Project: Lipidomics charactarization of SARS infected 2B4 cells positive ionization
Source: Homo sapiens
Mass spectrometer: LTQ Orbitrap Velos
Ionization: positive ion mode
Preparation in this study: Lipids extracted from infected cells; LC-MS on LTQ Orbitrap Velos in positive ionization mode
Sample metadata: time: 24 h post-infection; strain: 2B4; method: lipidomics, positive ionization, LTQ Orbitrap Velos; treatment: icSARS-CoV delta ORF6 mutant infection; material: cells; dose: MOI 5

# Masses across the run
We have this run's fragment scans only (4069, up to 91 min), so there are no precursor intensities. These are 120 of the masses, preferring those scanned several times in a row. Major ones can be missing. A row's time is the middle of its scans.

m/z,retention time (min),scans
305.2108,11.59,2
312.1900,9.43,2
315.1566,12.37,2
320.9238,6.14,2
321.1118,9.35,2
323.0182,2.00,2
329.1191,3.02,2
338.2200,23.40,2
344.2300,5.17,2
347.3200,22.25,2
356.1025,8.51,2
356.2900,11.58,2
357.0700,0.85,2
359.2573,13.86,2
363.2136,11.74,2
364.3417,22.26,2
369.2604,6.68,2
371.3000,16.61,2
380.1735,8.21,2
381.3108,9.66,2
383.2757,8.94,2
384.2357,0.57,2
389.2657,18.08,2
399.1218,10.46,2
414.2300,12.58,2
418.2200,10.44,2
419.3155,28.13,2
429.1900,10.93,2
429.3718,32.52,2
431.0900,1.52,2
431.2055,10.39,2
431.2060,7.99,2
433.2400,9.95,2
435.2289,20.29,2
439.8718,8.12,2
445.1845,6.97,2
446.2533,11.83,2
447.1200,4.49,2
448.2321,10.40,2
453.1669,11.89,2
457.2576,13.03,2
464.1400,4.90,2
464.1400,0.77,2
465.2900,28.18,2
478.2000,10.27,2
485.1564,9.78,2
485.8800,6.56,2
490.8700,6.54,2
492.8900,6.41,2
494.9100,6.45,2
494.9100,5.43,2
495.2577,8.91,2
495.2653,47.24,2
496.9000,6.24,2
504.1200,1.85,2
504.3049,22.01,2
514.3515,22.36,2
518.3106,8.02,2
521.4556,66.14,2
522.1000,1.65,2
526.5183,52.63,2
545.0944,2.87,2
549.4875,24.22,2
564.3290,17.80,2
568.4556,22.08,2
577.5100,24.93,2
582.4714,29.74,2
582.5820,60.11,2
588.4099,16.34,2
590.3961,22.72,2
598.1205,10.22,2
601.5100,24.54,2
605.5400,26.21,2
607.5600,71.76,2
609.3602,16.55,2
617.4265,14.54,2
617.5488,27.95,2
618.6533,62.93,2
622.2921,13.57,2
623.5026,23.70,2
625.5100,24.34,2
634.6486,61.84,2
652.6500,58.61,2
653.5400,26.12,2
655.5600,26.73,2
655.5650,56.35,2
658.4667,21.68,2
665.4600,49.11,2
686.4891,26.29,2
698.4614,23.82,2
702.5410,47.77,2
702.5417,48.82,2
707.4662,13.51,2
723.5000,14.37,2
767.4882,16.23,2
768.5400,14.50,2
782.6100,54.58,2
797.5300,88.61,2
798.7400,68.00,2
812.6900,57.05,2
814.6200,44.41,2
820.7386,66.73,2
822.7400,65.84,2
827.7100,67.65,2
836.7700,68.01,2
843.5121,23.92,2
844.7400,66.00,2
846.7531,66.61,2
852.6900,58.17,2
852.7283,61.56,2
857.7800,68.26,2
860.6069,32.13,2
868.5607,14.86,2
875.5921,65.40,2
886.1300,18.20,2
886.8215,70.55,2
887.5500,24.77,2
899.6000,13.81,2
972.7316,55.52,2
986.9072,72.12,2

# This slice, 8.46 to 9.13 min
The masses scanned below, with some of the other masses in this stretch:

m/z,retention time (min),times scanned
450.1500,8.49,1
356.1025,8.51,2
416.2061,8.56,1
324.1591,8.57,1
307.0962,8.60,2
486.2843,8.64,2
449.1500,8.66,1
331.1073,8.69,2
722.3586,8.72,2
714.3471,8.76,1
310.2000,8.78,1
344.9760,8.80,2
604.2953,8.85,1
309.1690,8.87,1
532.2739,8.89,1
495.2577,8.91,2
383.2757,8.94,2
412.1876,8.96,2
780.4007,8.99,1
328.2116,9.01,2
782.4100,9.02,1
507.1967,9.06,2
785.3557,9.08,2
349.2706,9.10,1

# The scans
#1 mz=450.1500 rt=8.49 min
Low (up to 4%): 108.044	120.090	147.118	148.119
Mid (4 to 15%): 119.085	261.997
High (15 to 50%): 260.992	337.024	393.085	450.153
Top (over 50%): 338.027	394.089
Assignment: Mass differences fit C4H8 to 394.089. Low-mass fragments fit 119.085 C9H11+.

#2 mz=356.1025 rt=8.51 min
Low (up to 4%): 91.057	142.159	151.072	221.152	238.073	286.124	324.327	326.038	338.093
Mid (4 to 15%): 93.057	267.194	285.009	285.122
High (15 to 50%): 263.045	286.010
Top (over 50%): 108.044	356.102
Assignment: Low-mass fragments fit 108.044 C6H6NO+. Ranked ion formulas (unconfirmed): C21H14N3O3+, score 0.28.

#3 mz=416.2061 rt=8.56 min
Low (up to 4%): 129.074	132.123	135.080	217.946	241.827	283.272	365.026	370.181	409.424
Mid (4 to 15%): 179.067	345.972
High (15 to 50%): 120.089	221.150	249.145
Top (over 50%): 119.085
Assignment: Ion formula probably C23H30NO6+. A better scan would help confirm this. Some main peaks are unassigned, so the spectrum may be mixed.

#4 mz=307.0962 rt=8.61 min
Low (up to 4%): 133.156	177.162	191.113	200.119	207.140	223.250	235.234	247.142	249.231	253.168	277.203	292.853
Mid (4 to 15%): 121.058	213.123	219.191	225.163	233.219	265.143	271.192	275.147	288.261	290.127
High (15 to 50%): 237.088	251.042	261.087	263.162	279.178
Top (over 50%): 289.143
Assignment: The ion is C19H15O4+. A better scan would help confirm this. Some main peaks are unassigned, so the spectrum may be mixed.

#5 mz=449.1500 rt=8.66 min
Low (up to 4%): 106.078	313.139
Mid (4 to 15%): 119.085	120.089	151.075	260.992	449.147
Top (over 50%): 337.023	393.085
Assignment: Ion formula probably C19H31O8P2+. A better scan would help confirm this.
Candidates for C19H30O8P2 [M+H]+, with the chance of each:
CC(C)(C)c1ccc(OP2(=O)OCC3(COP(=O)(O)OC3)CO2)c(C(C)(C)C)c1 23%
other 77%
Peak formulas, by exact mass:
m/z 449.147 C19H31O8P2+ (precursor)
m/z 393.085 C15H23O8P2+ (loss of C4H8)
m/z 337.023 C11H15O8P2+
m/z 260.992 C5H11O8P2+
m/z 151.075 C9H11O2+
m/z 119.085 C9H11+

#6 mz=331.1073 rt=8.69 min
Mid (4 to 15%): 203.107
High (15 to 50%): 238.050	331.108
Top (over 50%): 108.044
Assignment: Ion C20H15N2O3+, likely [M+H]+ of C20H14N2O3; structure open. A better scan would help confirm this.
Peak formulas, by exact mass:
m/z 331.108 C20H15N2O3+ (precursor)
m/z 238.050 C14H8NO3+ (loss of C6H7N)
m/z 108.044 C6H6NO+

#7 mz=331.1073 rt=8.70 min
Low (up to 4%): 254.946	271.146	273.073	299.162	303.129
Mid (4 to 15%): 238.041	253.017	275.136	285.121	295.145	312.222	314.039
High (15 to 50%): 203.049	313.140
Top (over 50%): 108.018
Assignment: Ion formula probably C20H15N2O3+. A better scan would help confirm this. Some main peaks are unassigned, so the spectrum may be mixed.

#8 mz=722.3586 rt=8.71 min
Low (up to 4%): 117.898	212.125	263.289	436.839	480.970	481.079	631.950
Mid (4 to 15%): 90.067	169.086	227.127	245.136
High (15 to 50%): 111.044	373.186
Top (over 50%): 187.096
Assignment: Ion C33H56NO16+, likely [M+NH4]+ of C33H52O16; structure open. Class: Carboxylic acids and derivatives.
Peak formulas, by exact mass:
m/z 373.186 C18H29O8+
m/z 227.127 C12H19O4+
m/z 187.096 C9H15O4+
m/z 169.086 C9H13O3+
m/z 111.044 C6H7O2+

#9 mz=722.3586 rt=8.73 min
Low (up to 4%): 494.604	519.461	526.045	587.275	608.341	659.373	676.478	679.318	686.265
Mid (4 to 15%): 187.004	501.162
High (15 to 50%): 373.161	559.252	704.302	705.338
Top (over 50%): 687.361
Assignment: Ion formula probably C33H56NO16+. A better scan would help confirm this. Some main peaks are unassigned, so the spectrum may be mixed.

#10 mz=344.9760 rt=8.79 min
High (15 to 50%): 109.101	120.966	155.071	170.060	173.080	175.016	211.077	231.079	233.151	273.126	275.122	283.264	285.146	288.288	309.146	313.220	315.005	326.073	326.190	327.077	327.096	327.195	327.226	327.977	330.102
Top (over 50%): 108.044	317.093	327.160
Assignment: Low-mass fragments fit 109.101 C8H13+, 108.044 C6H6NO+.

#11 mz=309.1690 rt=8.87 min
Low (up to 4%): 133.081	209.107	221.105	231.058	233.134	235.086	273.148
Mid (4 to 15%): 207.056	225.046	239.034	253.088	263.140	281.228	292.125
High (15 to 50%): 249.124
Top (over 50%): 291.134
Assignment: The ion is C17H25O5+. A better scan would help confirm this. Some main peaks are unassigned, so the spectrum may be mixed.

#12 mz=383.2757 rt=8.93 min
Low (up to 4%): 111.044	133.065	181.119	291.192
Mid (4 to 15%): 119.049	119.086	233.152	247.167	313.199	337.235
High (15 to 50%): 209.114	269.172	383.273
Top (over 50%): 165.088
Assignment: Low-mass fragments fit 119.086 C9H11+.

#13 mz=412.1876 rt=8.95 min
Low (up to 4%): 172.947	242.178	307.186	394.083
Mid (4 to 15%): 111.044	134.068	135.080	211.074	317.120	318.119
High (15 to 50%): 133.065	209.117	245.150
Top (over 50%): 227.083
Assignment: Likely CC(C)(c1ccc(OCC(O)CO)cc1)c1ccc(OCC(O)CCl)cc1 (C21H27ClO5, [M+NH4]+). Class: Benzene and substituted derivatives.
Candidates for C21H27ClO5 [M+NH4]+, with the chance of each:
CC(C)(c1ccc(OCC(O)CO)cc1)c1ccc(OCC(O)CCl)cc1 84%
other 16%
Peak formulas, by exact mass:
m/z 227.083 C12H16ClO2+ (*C(C)(C)c1ccc(OCC(O)CCl)cc1)
m/z 209.117 C12H17O3+ (*C(C)(C)c1ccc(OCC(O)CO)cc1)
m/z 135.080 C9H11O+
m/z 133.065 C9H9O+
m/z 111.044 C6H7O2+

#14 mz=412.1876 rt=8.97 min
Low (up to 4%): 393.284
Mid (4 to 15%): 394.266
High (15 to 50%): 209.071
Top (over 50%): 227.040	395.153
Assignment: The ion is C21H31ClNO5+. A better scan would help confirm this.

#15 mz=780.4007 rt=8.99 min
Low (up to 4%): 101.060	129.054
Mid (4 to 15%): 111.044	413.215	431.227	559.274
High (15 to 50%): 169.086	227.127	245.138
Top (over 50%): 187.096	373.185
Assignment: Ion C36H62NO17+, likely [M+NH4]+ of C36H58O17; structure open.
Peak formulas, by exact mass:
m/z 559.274 C27H43O12+
m/z 431.227 C21H35O9+
m/z 373.185 C18H29O8+
m/z 245.138 C12H21O5+
m/z 227.127 C12H19O4+
m/z 187.096 C9H15O4+
m/z 169.086 C9H13O3+
m/z 111.044 C6H7O2+

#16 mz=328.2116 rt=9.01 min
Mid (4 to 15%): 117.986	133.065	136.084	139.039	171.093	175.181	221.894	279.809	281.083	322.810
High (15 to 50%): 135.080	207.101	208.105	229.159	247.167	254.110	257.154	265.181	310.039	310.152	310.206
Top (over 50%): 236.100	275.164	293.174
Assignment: Ion C17H30NO5+, likely [M+NH4]+ of C17H26O5; structure open.

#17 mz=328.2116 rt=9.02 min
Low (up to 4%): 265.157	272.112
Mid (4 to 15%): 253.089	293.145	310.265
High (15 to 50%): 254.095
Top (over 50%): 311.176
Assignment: The ion is C17H30NO5+. A better scan would help confirm this.

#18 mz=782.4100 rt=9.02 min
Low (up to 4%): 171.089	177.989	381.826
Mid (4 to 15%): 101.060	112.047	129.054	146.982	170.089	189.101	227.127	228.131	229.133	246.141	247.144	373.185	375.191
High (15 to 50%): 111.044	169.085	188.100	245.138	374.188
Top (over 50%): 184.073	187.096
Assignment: Low-mass fragments fit 129.054 C6H9O3+, 111.044 C6H7O2+, 101.060 C5H9O2+.

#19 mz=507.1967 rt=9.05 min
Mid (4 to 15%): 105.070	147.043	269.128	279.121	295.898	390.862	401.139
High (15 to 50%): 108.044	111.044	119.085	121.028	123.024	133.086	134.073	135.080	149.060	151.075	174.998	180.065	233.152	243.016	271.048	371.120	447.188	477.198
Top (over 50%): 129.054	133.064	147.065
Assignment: Low-mass fragments fit 151.075 C9H11O2+, 147.065 C6H11O4+, 135.080 C9H11O+, 133.086 C6H13O3+, 129.054 C6H9O3+, 119.085 C9H11+, 111.044 C6H7O2+, 108.044 C6H6NO+, 105.070 C8H9+. Possible markers: 133.086 (polyethylene glycol unit).

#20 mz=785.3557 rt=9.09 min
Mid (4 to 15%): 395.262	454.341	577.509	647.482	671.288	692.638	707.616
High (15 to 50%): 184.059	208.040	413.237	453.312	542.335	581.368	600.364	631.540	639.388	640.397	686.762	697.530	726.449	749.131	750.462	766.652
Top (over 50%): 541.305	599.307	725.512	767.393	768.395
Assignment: The ion is C36H58NaO17+. A better scan would help confirm this.

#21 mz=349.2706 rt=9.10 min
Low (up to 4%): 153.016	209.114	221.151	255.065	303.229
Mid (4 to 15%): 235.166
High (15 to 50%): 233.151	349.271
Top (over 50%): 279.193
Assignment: Ranked ion formulas (unconfirmed): C20H38NaO3+, score 0.24.

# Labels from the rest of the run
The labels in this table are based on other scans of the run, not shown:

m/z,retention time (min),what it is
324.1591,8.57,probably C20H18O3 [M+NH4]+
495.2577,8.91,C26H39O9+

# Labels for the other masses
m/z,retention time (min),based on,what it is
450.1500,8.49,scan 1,unlabelled
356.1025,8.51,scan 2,unlabelled
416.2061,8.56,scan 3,tentatively C23H30NO6+ (the spectrum may be mixed)
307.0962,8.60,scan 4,probably C19H15O4+ (the spectrum may be mixed)
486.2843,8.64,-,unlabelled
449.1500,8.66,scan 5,tentatively C19H31O8P2+
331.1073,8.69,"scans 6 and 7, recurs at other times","probably C20H14N2O3 [M+H]+ (perhaps background, or a peak's tail)"
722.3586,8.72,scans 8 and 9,probably C33H52O16 [M+NH4]+
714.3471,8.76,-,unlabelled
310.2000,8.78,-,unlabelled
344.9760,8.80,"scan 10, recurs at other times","unlabelled (perhaps background, or a peak's tail)"
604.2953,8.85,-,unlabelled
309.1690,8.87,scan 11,probably C17H25O5+ (the spectrum may be mixed)
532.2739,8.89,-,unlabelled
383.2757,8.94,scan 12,unlabelled
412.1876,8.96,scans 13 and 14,"likely CC(C)(c1ccc(OCC(O)CO)cc1)c1ccc(OCC(O)CCl)cc1, C21H27ClO5 [M+NH4]+"
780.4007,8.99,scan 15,probably C36H58O17 [M+NH4]+
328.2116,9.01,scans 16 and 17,probably C17H26O5 [M+NH4]+
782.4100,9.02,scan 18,unlabelled
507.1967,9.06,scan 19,unlabelled
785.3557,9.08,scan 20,probably C36H58NaO17+
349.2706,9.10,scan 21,unlabelled